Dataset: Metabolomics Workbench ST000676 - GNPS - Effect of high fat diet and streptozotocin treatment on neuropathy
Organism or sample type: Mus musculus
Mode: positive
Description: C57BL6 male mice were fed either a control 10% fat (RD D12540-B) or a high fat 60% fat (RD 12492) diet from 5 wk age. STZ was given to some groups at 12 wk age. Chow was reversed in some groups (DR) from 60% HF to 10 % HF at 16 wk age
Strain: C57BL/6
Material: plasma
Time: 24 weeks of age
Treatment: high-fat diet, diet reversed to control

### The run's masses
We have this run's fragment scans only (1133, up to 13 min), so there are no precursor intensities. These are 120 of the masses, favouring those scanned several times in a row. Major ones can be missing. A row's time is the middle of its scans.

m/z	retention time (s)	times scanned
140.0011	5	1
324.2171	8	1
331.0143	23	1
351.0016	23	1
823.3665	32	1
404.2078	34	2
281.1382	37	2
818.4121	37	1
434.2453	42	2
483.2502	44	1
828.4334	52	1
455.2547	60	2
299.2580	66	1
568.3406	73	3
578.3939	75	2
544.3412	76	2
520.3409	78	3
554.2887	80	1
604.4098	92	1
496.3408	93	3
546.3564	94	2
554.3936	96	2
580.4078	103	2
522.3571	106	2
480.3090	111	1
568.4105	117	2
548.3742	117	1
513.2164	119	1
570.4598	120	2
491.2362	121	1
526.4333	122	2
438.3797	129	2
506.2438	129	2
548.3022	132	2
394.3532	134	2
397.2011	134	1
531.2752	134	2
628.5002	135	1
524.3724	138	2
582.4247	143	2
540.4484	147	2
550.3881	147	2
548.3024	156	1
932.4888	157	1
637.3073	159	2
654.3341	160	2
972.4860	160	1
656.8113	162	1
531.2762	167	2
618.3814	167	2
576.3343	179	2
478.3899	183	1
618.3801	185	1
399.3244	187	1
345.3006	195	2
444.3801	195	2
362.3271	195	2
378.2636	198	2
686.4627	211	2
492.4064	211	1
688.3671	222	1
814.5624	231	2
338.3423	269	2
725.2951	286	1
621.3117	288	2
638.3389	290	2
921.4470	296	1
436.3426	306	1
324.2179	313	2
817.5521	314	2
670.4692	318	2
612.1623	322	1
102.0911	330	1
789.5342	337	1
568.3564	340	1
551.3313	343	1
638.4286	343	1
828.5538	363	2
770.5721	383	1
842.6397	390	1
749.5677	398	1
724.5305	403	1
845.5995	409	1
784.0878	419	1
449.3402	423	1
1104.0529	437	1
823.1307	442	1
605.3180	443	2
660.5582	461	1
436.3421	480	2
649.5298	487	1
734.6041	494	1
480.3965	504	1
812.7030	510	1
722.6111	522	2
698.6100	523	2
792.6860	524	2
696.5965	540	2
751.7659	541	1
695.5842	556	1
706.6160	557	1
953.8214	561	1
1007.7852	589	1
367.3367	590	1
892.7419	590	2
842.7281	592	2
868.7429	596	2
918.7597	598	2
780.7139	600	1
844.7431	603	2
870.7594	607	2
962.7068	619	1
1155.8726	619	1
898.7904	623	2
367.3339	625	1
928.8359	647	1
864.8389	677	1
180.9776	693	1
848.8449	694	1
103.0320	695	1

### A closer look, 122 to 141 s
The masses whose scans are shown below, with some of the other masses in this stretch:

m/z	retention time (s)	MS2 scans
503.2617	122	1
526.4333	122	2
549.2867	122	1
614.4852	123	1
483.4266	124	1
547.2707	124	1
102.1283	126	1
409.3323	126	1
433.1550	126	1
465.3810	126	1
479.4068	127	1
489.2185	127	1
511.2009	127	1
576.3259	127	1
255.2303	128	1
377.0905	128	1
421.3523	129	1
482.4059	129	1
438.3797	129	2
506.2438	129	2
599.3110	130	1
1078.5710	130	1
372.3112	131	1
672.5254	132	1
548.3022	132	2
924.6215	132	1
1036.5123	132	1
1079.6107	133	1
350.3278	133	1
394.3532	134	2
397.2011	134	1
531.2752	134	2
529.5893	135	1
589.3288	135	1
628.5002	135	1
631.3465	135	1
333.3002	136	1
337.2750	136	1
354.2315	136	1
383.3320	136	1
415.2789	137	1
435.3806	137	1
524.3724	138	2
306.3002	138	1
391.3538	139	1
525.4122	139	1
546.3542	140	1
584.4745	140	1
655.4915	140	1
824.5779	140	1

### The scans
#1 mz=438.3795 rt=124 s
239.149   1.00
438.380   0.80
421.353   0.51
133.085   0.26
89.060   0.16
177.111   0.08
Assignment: C23H52NO6+; most likely C23H48O6 as [M+NH4]+. No structure assigned. Likely class: Organooxygen compounds.
Assigned peaks: 438.380: C23H52NO6+ precursor; 421.353: C23H49O6+ loss of NH3; 239.149: C10H23O6+
Chance of each structure for C23H48O6 [M+NH4]+: 2-[2-[2-[2-(2-tridecoxyethoxy)ethoxy]ethoxy]ethoxy]ethanol, CCCCCCCCCCCCCOCCOCCOCCOCCOCCO, p=20%; CCCCCCCCCCCC(C)OCCOCCOCCOCCOCCO (in silico), p=8%; CC(C)CC(C)CCCC(C)CCOCCOCCOCCOCCOCCO, p=3%; something else, p=69%

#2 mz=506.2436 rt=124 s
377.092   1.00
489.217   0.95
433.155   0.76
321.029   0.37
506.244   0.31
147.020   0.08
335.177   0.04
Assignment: C23H42NO7P2+; most likely C23H38O7P2 as [M+NH4]+. No structure assigned.
Assigned peaks: 506.244: C23H42NO7P2+ precursor; 489.217: C23H39O7P2+ loss of NH3; 433.155: C19H31O7P2+ loss of C4H11N; 377.092: C15H23O7P2+; 335.177: C19H28O3P+; 321.029: C11H15O7P2+; 147.020: C5H8O3P+
Chance of each structure for C23H38O7P2 [M+NH4]+: CC(C)(C)c1cc(C(C)(C)C)c(OP2OCC3(CO2)COP(=O)(O)OC3)c(C(C)(C)C)c1 (in silico), p=18%; something else, p=82%

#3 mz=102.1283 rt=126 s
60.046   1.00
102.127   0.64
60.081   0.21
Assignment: C6H16N+; most likely C6H15N as [M+H]+. No structure assigned.

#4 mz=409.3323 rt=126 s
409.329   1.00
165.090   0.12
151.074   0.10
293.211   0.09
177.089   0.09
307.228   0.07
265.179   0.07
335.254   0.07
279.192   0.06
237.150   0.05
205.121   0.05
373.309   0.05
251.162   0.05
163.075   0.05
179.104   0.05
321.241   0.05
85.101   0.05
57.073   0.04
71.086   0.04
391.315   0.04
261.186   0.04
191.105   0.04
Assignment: Tentative composition C25H45O4+. This scan alone may not settle the call.
Assigned peaks: 409.329: C25H45O4+ precursor; 373.309: C25H41O2+ loss of 2 H2O; 321.241: C20H33O3+ loss of C5H12O; 307.228: C19H31O3+; 293.211: C18H29O3+; 265.179: C16H25O3+; 205.121: C13H17O2+; 165.090: C10H13O2+; 163.075: C10H11O2+; 151.074: C9H11O2+; 85.101: C6H13+; 71.086: C5H11+

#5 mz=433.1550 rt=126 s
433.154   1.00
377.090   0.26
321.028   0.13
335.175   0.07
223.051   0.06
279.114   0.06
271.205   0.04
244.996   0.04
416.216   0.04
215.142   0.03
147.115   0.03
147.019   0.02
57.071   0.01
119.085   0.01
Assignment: Precursor loses C4H8 to 377.090, H3PO4 to 335.175.

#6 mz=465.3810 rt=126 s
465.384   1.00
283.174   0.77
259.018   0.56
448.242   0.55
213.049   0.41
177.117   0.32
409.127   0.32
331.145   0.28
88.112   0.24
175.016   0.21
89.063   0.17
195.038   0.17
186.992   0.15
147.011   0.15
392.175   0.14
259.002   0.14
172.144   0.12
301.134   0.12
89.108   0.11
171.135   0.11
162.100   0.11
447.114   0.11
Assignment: Small ions: 89.108 C4H13N2+, 88.112 C5H14N+.

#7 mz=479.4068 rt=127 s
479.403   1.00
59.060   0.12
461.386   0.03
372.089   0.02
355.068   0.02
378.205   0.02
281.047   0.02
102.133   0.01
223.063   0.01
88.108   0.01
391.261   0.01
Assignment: The ion is C25H55N2O6+. Another ion of the same compound would help confirm this.
Assigned peaks: 479.403: C25H55N2O6+ precursor; 59.060: C2H7N2+

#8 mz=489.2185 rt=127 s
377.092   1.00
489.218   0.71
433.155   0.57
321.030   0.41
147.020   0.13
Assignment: Comes out with scan 2, and the two masses fit one molecule, C23H38O7P2, as [M+NH4]+ there and [M+H]+ here. The ion is then C23H39O7P2+.
Assigned peaks: 489.218: C23H39O7P2+ precursor; 433.155: C19H31O7P2+ loss of C4H8; 377.092: C15H23O7P2+; 321.030: C11H15O7P2+; 147.020: C5H8O3P+

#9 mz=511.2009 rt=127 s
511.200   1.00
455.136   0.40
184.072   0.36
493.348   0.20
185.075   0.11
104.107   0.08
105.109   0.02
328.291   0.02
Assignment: Appears at about the same time as scan 2, and together they fit one molecule, C23H38O7P2, as [M+NH4]+ there and [M+Na]+ here. Without that clue: Precursor loses C4H8 to 455.136. Small ions: 104.107 C5H14NO+. Commonly read as 104.107 (choline), though other structures fit.

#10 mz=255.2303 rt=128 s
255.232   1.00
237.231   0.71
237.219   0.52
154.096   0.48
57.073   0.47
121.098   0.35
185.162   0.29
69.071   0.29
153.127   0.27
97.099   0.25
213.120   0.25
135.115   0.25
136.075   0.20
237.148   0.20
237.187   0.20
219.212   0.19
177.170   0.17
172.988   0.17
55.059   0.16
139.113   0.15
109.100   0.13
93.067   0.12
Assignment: Precursor loses H2O to 237.219.

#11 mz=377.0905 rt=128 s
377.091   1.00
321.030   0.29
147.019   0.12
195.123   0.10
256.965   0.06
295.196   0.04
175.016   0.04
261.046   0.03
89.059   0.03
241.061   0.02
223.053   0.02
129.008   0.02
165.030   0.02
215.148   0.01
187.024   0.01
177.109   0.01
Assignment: Probably not a sample metabolite as such: iron adduct ion, FeC17H23NO5+.

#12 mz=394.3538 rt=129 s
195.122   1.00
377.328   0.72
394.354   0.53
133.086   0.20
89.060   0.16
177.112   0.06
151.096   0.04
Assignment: C21H48NO5+; most likely C21H44O5 as [M+NH4]+. No structure assigned. Likely class: Organooxygen compounds.
Assigned peaks: 394.354: C21H48NO5+ precursor; 195.122: C8H19O5+; 151.096: C6H15O4+
Chance of each structure for C21H44O5 [M+NH4]+: 2-[2-[2-(2-tridecoxyethoxy)ethoxy]ethoxy]ethanol, CCCCCCCCCCCCCOCCOCCOCCOCCO, p=26%; 2-[2-[2-[2-(11-methyldodecoxy)ethoxy]ethoxy]ethoxy]ethanol, CC(C)CCCCCCCCCCOCCOCCOCCOCCO, p=3%; something else, p=71%

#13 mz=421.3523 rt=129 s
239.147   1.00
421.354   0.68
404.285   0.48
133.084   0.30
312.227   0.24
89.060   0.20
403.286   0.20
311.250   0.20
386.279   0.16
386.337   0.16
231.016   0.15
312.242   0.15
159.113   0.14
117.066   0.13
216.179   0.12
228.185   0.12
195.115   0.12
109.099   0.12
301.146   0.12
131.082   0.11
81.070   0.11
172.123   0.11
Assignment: Appears at about the same time as scan 1, and together they fit one molecule, C23H48O6, as [M+NH4]+ there and [M+H]+ here. The ion is then C23H49O6+.

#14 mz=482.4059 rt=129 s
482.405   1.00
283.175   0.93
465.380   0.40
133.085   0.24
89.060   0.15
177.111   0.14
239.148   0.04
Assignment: C25H56NO7+; most likely C25H52O7 as [M+NH4]+. No structure assigned. Likely class: Organooxygen compounds.
Assigned peaks: 482.405: C25H56NO7+ precursor; 465.380: C25H53O7+ loss of NH3; 283.175: C12H27O7+; 239.148: C10H23O6+
Chance of each structure for C25H52O7 [M+NH4]+: CCCCCCCCCCCCCOCCOCCOCCOCCOCCOCCO, p=22%; CCCCCCCCCCCC(C)OCCOCCOCCOCCOCCOCCO (in silico), p=10%; something else, p=68%

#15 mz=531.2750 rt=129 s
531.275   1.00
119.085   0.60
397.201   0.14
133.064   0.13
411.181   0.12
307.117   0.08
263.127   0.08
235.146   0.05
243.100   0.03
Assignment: Tentative composition C33H39O6+. Another ion of the same compound would help confirm this.
Assigned peaks: 531.275: C33H39O6+ precursor; 411.181: C24H27O6+; 397.201: C24H29O5+; 307.117: C16H19O6+; 263.127: C15H19O4+; 243.100: C15H15O3+; 235.146: C18H19+; 133.064: C9H9O+; 119.085: C9H11+

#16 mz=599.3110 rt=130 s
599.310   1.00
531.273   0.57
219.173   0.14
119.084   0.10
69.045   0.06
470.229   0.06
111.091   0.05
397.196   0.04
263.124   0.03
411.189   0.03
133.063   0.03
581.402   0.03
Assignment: Small ions: 111.091 C6H11N2+, 69.045 C3H5N2+.

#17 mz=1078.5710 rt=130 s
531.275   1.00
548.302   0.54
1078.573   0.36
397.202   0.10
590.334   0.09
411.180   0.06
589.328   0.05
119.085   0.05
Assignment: Tentative composition C66H80NO12+. Another ion of the same compound would help confirm this. Much of the strong signal is not assigned to this ion.

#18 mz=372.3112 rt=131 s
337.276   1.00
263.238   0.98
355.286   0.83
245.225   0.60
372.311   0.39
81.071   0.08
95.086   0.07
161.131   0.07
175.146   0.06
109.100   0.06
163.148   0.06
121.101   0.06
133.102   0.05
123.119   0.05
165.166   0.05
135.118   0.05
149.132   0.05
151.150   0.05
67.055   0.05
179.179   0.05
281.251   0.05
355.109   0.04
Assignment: The ion is C21H42NO4+.

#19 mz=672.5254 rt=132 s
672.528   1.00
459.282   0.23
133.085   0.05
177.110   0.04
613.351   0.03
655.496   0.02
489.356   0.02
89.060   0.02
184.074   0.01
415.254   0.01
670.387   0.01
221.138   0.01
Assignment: C34H74NO11+; most likely C34H70O11 as [M+NH4]+. No structure assigned. Likely class: Organooxygen compounds.
Assigned peaks: 672.528: C34H74NO11+ precursor; 655.496: C34H71O11+ loss of NH3; 459.282: C20H43O11+; 415.254: C18H39O10+; 221.138: C10H21O5+; 133.085: C6H13O3+; 89.060: C4H9O2+
Chance of each structure for C34H70O11 [M+NH4]+: CCCCCCCCCCCCCCOCCOCCOCCOCCOCCOCCOCCOCCOCCOCCO, p=35%; CCCCCCCCCCCCC(C)OCCOCCOCCOCCOCCOCCOCCOCCOCCOCCO (in silico), p=5%; something else, p=60%

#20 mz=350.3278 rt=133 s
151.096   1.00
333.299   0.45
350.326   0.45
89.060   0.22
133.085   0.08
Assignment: Tentatively 2-[2-(2-tridecoxyethoxy)ethoxy]ethanol, CCCCCCCCCCCCCOCCOCCOCCO or a related isomer (C19H40O4, [M+NH4]+). Likely class: Organooxygen compounds.
Assigned peaks: 350.326: C19H44NO4+ precursor; 333.299: C19H41O4+ loss of NH3; 151.096: C6H15O4+

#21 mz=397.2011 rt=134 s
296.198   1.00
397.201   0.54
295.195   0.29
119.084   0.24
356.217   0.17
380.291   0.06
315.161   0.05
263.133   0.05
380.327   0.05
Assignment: Tentative composition C24H29O5+. This scan alone may not settle the call. Much of the strong signal is not assigned to this ion.

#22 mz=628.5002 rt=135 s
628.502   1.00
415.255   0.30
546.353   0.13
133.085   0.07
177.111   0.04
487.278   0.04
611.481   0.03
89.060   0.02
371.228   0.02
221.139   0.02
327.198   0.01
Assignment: C32H70NO10+; most likely C32H66O10 as [M+NH4]+. No structure assigned. Likely class: Organooxygen compounds.
Assigned peaks: 628.502: C32H70NO10+ precursor; 415.255: C18H39O10+; 371.228: C16H35O9+; 327.198: C14H31O8+; 221.139: C10H21O5+; 177.111: C8H17O4+; 133.085: C6H13O3+; 89.060: C4H9O2+
Chance of each structure for C32H66O10 [M+NH4]+: CCCCCCCCCCCCCCOCCOCCOCCOCCOCCOCCOCCOCCOCCO, p=44%; CCCCCCCCCCCCC(C)OCCOCCOCCOCCOCCOCCOCCOCCOCCO (in silico), p=3%; something else, p=53%

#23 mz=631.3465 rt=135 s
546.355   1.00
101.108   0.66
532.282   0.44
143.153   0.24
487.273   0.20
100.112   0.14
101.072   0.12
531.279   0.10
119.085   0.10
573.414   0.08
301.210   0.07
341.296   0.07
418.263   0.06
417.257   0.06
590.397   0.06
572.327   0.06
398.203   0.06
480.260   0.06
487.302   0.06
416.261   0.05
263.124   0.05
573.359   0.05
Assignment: Small ions: 143.153 C8H19N2+, 119.085 C9H11+, 101.108 C5H13N2+, 101.072 C4H9N2O+, 100.112 C6H14N+.

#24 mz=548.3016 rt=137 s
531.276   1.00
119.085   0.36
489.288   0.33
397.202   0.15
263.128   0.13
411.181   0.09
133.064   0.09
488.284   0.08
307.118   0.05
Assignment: Tentative composition C33H42NO6+. This scan alone may not settle the call.
Assigned peaks: 531.276: C33H39O6+ loss of NH3; 489.288: C31H39NO4+•; 411.181: C24H27O6+; 397.202: C24H29O5+; 307.118: C16H19O6+; 263.128: C15H19O4+; 133.064: C9H9O+; 119.085: C9H11+

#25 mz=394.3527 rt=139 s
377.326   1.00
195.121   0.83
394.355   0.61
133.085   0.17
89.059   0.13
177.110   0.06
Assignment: C21H48NO5+; most likely C21H44O5 as [M+NH4]+. No structure assigned. Likely class: Organooxygen compounds.
Assigned peaks: 394.355: C21H48NO5+ precursor; 377.326: C21H45O5+ loss of NH3; 195.121: C8H19O5+
Chance of each structure for C21H44O5 [M+NH4]+: 2-[2-[2-(2-tridecoxyethoxy)ethoxy]ethoxy]ethanol, CCCCCCCCCCCCCOCCOCCOCCOCCO, p=26%; 2-[2-[2-[2-(11-methyldodecoxy)ethoxy]ethoxy]ethoxy]ethanol, CC(C)CCCCCCCCCCOCCOCCOCCOCCO, p=3%; something else, p=71%

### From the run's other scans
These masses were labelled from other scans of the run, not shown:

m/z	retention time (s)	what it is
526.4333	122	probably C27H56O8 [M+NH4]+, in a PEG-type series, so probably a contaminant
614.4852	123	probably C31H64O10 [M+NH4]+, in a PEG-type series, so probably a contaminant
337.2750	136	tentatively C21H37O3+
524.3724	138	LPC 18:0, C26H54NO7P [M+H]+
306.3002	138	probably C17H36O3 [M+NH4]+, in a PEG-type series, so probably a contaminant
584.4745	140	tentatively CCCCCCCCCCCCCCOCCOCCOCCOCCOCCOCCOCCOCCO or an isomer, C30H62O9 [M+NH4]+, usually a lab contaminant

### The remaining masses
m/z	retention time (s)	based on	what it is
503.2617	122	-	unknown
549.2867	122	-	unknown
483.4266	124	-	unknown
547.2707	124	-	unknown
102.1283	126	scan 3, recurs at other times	probably C6H15N [M+H]+ (perhaps background, or a peak's tail)
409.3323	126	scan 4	tentatively C25H45O4+
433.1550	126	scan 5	unknown
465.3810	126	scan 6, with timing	probably [M+H]+ of the molecule that gives 482.4059 (C25H52O7), in a PEG-type series, so probably a contaminant
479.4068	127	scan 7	probably C25H55N2O6+
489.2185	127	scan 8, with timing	probably [M+H]+ of the molecule that gives 506.2438 (C23H38O7P2)
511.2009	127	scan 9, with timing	probably [M+Na]+ of the molecule that gives 506.2438 (C23H38O7P2)
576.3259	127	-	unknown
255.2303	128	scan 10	unknown
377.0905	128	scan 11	probably an iron adduct ion
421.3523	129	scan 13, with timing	probably [M+H]+ of the molecule that gives 438.3797 (C23H48O6), in a PEG-type series, so probably a contaminant
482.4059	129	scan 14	probably C25H52O7 [M+NH4]+, in a PEG-type series, so probably a contaminant
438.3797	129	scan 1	probably C23H48O6 [M+NH4]+, in a PEG-type series, so probably a contaminant
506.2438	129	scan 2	probably C23H38O7P2 [M+NH4]+
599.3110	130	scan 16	unknown
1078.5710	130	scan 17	tentatively C66H80NO12+ (the spectrum may be mixed)
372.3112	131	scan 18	probably C21H42NO4+
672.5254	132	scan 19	probably C34H70O11 [M+NH4]+
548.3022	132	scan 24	tentatively C33H42NO6+
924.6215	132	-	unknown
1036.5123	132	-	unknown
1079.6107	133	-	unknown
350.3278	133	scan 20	tentatively 2-[2-(2-tridecoxyethoxy)ethoxy]ethanol or an isomer, C19H40O4 [M+NH4]+, usually a lab contaminant
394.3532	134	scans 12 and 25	probably C21H44O5 [M+NH4]+, in a PEG-type series, so probably a contaminant
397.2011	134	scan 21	tentatively C24H29O5+ (the spectrum may be mixed)
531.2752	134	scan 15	tentatively C33H39O6+
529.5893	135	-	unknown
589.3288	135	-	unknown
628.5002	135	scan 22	probably C32H66O10 [M+NH4]+
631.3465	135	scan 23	unknown
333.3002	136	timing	probably [M+H]+ of the molecule that gives 350.3278 (tentatively 2-[2-(2-tridecoxyethoxy)ethoxy]ethanol or an isomer), usually a lab contaminant
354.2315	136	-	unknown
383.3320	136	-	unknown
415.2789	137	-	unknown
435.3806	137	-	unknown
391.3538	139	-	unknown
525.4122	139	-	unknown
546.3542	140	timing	probably [M+Na]+ of the molecule that gives 524.3724 (LPC 18:0)
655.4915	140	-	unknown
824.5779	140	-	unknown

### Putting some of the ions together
- At 129 s, 2 masses probably come from one molecule, C25H52O7, in a PEG-type series, so probably a contaminant: 482.4059 [M+NH4]+ and 465.3810 [M+H]+.
- At 129 s, 2 masses probably come from one molecule, C23H48O6, in a PEG-type series, so probably a contaminant: 438.3797 [M+NH4]+ and 421.3523 [M+H]+.
- At 129 s, 3 masses probably come from one molecule, C23H38O7P2: 506.2438 [M+NH4]+, 489.2185 [M+H]+ and 511.2009 [M+Na]+.
- At 133 s, 2 masses probably come from one molecule, tentatively 2-[2-(2-tridecoxyethoxy)ethoxy]ethanol or an isomer (C19H40O4), usually a lab contaminant: 350.3278 [M+NH4]+ and 333.3002 [M+H]+.
- At 138 s, 2 masses probably come from one molecule, LPC 18:0 (C26H54NO7P): 524.3724 [M+H]+ and 546.3542 [M+Na]+.